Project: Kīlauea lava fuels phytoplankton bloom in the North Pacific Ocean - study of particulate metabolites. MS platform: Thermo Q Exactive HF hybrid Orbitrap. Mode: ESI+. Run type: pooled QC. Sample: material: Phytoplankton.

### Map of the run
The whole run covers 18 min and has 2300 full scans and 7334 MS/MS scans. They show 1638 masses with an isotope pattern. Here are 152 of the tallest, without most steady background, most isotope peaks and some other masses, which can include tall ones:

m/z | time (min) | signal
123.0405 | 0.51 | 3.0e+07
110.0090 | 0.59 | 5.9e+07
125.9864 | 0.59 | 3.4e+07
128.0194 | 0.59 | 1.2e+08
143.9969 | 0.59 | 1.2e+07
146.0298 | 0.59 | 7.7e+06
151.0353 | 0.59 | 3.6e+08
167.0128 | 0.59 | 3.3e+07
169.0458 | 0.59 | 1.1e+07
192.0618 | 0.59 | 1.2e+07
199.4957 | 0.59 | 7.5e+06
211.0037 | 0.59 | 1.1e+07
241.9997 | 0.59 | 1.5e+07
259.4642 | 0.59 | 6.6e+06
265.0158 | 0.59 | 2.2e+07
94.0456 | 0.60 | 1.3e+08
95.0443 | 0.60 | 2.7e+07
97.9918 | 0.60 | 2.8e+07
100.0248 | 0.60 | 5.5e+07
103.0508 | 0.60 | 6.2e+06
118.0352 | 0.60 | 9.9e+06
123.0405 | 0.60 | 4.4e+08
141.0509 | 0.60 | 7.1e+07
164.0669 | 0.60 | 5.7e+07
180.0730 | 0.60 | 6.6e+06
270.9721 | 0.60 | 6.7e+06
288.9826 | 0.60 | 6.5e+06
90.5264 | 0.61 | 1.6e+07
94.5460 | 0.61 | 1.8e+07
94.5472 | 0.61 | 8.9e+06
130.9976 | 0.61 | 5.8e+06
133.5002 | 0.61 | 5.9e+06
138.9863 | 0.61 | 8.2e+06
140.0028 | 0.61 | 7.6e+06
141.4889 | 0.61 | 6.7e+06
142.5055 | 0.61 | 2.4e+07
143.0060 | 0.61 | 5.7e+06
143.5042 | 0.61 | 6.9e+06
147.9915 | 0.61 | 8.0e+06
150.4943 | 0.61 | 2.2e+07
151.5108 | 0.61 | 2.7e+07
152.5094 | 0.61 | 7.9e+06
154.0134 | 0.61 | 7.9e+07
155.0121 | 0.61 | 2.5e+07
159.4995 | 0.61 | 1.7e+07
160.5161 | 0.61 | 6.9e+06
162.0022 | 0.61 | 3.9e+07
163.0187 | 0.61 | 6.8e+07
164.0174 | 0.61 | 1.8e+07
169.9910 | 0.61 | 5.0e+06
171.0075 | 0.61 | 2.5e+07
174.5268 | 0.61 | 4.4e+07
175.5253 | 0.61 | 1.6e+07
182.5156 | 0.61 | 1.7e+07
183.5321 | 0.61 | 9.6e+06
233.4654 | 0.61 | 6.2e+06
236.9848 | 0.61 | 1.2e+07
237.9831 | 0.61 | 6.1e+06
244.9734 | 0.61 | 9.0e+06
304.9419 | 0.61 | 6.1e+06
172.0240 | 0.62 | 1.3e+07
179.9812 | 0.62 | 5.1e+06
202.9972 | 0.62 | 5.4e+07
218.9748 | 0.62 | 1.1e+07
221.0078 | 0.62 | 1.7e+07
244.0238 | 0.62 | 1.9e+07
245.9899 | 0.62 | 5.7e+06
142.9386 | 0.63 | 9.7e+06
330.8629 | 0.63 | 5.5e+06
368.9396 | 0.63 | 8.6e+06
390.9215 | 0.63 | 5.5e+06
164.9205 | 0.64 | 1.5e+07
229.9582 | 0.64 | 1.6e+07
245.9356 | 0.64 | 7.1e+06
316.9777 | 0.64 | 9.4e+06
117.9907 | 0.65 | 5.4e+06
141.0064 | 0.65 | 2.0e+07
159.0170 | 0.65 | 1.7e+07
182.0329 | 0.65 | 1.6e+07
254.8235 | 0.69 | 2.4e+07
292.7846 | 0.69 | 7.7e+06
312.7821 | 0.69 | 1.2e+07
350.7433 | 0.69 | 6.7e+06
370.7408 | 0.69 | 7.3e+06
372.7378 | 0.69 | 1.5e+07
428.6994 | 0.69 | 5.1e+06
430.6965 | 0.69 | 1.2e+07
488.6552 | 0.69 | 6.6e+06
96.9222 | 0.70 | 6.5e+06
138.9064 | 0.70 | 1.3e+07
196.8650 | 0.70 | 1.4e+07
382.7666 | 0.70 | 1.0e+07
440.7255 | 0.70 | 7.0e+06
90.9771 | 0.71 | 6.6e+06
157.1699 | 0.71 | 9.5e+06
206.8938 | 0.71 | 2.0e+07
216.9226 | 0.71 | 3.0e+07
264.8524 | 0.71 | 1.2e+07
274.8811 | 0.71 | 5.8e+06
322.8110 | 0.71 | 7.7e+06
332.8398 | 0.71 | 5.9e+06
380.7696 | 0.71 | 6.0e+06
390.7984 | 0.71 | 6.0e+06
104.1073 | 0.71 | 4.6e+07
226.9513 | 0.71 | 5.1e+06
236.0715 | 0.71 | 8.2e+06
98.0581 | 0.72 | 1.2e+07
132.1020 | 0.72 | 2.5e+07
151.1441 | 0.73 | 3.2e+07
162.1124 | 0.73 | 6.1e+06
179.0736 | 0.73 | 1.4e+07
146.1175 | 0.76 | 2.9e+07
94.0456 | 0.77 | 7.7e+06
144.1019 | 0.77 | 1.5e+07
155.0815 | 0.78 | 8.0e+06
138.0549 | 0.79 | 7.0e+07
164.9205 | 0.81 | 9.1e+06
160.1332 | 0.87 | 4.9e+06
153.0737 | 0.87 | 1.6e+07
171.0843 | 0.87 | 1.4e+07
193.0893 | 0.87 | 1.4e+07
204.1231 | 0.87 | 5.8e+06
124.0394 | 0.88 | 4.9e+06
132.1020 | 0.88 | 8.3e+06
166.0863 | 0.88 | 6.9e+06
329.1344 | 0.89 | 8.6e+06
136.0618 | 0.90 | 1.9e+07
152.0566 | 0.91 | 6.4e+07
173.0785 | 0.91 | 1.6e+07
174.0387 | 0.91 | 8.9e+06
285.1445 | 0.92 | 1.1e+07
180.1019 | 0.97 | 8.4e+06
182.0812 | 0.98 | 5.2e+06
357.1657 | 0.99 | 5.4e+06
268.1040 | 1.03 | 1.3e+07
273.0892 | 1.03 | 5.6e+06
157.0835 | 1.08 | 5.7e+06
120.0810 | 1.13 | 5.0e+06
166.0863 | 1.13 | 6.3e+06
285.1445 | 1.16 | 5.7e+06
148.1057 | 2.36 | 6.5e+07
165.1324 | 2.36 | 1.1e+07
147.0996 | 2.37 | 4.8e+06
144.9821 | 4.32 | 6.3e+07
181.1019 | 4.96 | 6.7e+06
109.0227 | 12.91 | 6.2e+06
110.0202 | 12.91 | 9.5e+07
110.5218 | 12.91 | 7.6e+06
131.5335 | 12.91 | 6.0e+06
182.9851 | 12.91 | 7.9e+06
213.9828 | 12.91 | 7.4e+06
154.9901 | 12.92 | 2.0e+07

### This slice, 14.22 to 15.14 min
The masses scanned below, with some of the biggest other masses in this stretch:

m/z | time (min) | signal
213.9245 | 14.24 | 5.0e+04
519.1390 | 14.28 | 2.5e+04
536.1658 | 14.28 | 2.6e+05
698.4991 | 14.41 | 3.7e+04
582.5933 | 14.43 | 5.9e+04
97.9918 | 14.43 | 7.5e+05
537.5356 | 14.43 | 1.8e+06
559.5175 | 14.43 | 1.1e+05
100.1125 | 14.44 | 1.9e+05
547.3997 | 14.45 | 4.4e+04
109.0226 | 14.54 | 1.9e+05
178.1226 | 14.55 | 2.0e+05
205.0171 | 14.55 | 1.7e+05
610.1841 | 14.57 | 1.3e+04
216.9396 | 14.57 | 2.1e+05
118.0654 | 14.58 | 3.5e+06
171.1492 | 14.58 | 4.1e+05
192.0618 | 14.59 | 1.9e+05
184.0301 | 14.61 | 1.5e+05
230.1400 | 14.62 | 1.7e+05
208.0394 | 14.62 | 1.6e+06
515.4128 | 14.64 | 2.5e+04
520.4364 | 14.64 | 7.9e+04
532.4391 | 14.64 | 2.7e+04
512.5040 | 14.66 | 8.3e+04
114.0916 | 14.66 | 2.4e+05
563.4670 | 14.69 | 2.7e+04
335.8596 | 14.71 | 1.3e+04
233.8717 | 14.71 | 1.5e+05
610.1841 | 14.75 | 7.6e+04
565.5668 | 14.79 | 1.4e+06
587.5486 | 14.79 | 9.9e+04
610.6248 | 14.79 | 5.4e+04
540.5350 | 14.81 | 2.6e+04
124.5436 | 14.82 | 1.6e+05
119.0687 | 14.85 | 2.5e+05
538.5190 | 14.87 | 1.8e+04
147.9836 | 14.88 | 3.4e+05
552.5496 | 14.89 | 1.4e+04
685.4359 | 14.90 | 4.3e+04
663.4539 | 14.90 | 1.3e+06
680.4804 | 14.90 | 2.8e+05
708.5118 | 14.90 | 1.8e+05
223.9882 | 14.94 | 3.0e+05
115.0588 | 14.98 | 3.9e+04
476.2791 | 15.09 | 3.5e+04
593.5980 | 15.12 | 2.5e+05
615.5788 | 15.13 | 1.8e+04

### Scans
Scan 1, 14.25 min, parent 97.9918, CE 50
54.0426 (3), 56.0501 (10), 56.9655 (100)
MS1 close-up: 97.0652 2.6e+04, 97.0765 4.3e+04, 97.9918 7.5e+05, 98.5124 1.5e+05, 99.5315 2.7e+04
Likely inorganic or metal-containing ion. This scan alone may not settle the call.

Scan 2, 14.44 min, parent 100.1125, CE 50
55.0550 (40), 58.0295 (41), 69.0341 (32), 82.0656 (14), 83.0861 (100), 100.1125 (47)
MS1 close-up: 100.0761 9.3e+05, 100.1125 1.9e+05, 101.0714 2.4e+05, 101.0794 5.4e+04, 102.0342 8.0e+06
Cyclohexylamine, C6H13N, [M+H]+, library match (level 2). SMILES NC1CCCCC1.
Annotated peaks: 100.1125 C6H14N+ (precursor); 83.0861 C6H11+ loss of NH3; 55.0550 C4H7+ loss of C2H7N

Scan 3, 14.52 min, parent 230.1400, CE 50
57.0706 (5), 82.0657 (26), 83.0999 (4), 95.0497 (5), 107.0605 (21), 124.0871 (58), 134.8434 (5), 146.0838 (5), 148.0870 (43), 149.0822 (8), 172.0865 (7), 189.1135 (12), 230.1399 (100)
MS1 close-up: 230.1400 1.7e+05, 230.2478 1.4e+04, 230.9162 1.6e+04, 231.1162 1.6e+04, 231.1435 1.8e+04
Composition C12H16N5+; not identified further. Likely class: Diazines.
Annotated peaks: 230.1399 C12H16N5+ (precursor); 189.1135 C10H13N4+ loss of C2H3N; 149.0822 C7H9N4+ loss of C5H7N; 148.0870 C8H10N3+ loss of C4H6N2; 124.0871 C6H10N3+; 107.0605 C6H7N2+; 82.0657 C5H8N+; 57.0706 C4H9+

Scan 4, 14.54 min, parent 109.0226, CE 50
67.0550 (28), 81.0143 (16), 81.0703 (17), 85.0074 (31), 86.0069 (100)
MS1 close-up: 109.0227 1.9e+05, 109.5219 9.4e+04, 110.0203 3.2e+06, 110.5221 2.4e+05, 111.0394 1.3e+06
Unassigned.

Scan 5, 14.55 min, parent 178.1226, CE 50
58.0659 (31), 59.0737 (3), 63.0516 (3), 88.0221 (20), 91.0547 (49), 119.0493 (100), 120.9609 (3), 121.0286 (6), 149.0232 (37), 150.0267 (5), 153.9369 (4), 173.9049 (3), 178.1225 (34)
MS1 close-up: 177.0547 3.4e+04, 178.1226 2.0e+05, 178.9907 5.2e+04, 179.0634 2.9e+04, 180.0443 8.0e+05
Composition C11H16NO+; not identified further.
Ranked candidates for C11H16NO [M]+: (3-formylphenyl)methyl-trimethylazanium, C[N+](C)(C)Cc1cccc(C=O)c1 20%; (2-formylphenyl)methyl-trimethylazanium, C[N+](C)(C)Cc1ccccc1C=O 20%; trimethyl(phenacyl)azanium, C[N+](C)(C)CC(=O)c1ccccc1 16%; (4-formylphenyl)methyl-trimethylazanium, C[N+](C)(C)Cc1ccc(C=O)cc1 4%; something else 40%
Annotated peaks: 178.1225 C11H16NO+ (precursor); 119.0493 C8H7O+ loss of C3H9N; 91.0547 C7H7+ loss of C4H9NO; 58.0659 C3H8N+

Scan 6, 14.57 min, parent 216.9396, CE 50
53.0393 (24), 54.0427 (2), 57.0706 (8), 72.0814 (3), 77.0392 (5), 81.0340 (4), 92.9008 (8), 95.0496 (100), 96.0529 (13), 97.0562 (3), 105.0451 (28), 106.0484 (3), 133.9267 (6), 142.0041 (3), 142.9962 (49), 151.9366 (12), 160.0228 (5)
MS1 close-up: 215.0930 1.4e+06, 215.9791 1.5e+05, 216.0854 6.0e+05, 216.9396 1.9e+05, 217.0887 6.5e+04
Unassigned.

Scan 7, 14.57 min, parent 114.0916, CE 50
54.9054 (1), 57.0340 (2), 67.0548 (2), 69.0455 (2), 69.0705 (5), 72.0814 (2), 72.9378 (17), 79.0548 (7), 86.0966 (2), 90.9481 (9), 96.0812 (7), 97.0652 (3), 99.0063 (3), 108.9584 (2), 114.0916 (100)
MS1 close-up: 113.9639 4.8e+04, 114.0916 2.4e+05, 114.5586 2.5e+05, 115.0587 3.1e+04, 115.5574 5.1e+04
Composition C6H12NO+; not identified further. The spectrum may be mixed.

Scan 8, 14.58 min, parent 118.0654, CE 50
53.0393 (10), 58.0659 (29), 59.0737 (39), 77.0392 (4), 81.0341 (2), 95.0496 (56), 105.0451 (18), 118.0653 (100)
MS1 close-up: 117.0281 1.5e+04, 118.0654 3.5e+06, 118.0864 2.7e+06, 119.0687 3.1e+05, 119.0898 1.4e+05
Composition C8H8N+; not identified further.

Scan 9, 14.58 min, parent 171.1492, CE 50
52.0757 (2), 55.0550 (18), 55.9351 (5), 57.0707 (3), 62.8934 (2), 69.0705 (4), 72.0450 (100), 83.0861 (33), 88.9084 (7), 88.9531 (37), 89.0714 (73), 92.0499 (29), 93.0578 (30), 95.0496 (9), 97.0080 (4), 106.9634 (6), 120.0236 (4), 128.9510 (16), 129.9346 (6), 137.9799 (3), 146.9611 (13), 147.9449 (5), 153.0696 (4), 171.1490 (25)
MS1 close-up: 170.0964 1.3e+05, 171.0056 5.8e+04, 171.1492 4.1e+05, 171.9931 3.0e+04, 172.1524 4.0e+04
Likely formula C9H18N2O ([M+H]+, ion C9H19N2O+).
Ranked candidates for C9H18N2O [M+H]+: 3-Cyclohexyl-1,1-dimethylurea, CN(C)C(=O)NC1CCCCC1 26%; something else 74%
Annotated peaks: 171.1490 C9H19N2O+ (precursor); 93.0578 C6H7N+•; 92.0499 C6H6N+; 89.0714 C3H9N2O+ loss of C6H10; 83.0861 C6H11+ loss of C3H8N2O; 72.0450 C3H6NO+ loss of C6H13N; 55.0550 C4H7+

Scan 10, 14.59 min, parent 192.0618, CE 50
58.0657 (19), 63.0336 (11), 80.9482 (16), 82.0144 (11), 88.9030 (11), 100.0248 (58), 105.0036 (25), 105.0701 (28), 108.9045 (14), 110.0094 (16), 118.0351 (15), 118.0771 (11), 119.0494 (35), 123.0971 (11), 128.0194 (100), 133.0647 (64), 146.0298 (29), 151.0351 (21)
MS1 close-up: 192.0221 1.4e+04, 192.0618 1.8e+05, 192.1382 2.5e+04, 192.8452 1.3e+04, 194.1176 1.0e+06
Unassigned.

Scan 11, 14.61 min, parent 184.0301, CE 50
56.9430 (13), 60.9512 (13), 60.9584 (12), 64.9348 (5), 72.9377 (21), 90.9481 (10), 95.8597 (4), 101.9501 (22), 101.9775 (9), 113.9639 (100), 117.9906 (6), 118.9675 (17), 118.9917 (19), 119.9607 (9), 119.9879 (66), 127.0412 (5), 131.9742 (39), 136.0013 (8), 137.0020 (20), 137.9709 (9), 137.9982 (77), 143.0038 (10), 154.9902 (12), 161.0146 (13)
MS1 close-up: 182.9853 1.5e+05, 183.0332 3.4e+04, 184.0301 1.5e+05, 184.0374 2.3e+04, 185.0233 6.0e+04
Likely inorganic or metal-containing ion.

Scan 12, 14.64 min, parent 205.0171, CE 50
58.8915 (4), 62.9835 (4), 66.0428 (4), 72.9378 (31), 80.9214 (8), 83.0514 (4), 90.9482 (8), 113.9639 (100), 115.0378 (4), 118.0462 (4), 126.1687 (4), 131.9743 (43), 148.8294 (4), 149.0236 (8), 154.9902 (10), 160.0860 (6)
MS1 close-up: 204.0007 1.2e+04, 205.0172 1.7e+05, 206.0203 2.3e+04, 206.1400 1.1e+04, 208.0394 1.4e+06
Likely inorganic or metal-containing ion.

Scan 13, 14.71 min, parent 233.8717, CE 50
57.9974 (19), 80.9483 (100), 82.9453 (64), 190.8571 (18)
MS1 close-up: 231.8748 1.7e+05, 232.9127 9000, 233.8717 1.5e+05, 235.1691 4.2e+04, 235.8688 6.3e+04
Likely inorganic or metal-containing ion.

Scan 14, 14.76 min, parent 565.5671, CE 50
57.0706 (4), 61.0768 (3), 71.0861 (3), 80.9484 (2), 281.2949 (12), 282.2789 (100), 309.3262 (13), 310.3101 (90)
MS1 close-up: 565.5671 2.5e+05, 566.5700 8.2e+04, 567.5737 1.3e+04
Composition C36H73N2O2+; not identified further.

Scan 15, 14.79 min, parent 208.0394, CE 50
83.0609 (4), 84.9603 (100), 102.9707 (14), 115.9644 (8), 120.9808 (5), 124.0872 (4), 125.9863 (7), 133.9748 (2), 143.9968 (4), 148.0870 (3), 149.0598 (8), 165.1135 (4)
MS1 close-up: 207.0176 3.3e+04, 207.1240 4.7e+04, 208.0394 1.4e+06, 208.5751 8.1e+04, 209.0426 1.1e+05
Likely calcium adduct ion: CaC7H10N3O2+.

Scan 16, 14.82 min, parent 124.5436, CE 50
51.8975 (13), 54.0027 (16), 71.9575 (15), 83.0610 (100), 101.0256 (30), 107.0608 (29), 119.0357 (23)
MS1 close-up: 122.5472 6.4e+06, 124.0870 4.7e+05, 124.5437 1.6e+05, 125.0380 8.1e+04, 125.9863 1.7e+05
Not annotated. The spectrum may be mixed.

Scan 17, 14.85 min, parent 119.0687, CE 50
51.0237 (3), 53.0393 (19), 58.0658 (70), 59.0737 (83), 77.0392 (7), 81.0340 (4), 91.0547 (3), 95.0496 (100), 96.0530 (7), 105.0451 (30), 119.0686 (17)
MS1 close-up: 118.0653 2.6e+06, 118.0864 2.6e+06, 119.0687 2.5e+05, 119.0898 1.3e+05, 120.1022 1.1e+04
Ion formula probably C8H8N+. The selected precursor is its M+1 isotope peak.

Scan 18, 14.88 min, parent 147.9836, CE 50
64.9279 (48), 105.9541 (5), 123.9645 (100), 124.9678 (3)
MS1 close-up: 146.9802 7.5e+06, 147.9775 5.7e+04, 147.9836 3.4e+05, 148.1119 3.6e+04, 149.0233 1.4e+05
Likely inorganic or metal-containing ion.

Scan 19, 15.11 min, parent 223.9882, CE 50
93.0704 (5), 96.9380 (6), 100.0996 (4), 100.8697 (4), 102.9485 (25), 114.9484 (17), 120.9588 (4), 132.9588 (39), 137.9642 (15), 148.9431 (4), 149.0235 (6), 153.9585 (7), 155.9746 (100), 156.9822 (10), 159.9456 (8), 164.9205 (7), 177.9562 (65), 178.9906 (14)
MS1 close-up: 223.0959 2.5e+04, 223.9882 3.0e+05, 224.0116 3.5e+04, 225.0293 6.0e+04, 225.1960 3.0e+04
Likely inorganic or metal-containing ion.

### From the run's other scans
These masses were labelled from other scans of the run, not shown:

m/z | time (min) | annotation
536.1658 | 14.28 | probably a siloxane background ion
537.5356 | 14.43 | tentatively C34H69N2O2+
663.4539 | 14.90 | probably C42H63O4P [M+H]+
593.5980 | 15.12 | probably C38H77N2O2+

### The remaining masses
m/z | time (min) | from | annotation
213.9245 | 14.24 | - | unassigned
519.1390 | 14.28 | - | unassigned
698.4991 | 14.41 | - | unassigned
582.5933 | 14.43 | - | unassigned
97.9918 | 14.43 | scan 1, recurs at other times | probably an inorganic or metal-containing ion (perhaps background, or a peak's tail)
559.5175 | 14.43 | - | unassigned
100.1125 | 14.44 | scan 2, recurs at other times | putatively Cyclohexylamine, C6H13N [M+H]+, usually a lab contaminant (perhaps background, or a peak's tail)
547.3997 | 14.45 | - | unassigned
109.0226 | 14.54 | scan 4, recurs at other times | unassigned (perhaps background, or a peak's tail)
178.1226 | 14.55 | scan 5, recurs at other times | C11H16NO+ (perhaps background, or a peak's tail)
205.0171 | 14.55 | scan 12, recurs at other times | probably an inorganic or metal-containing ion (perhaps background, or a peak's tail)
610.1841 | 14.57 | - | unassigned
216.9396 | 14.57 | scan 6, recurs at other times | unassigned (perhaps background, or a peak's tail)
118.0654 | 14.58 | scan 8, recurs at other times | probably C8H8N+ (perhaps background, or a peak's tail)
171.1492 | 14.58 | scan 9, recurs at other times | probably C9H18N2O [M+H]+ (perhaps background, or a peak's tail)
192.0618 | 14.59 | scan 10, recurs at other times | unassigned (perhaps background, or a peak's tail)
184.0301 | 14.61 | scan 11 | probably an inorganic or metal-containing ion
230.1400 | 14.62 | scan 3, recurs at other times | C12H16N5+ (perhaps background, or a peak's tail)
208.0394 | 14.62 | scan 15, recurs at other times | probably a calcium adduct ion (perhaps background, or a peak's tail)
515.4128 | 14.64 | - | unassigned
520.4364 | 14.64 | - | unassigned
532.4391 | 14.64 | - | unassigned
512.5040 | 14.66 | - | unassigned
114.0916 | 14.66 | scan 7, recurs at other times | probably C6H12NO+ (the spectrum may be mixed) (perhaps background, or a peak's tail)
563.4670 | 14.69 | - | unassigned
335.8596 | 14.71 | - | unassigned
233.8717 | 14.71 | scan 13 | probably an inorganic or metal-containing ion
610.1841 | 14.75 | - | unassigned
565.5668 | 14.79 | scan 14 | probably C36H73N2O2+
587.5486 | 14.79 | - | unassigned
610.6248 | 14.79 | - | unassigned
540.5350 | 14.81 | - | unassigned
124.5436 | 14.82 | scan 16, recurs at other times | unassigned (perhaps background, or a peak's tail)
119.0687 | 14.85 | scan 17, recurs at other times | perhaps an isotope peak of C8H8N+ (perhaps background, or a peak's tail)
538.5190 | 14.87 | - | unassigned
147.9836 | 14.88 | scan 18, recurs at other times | probably an inorganic or metal-containing ion (perhaps background, or a peak's tail)
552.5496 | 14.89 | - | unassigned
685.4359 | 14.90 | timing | probably [M+Na]+ of the molecule that gives 663.4539 (C42H63O4P)
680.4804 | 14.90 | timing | probably [M+NH4]+ of the molecule that gives 663.4539 (C42H63O4P)
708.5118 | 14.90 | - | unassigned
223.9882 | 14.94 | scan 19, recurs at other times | probably an inorganic or metal-containing ion (perhaps background, or a peak's tail)
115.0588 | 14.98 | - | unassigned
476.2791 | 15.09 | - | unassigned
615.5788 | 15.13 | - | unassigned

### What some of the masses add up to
- At 14.90 min, 3 masses probably come from one molecule, C42H63O4P: 663.4539 [M+H]+, 685.4359 [M+Na]+ and 680.4804 [M+NH4]+.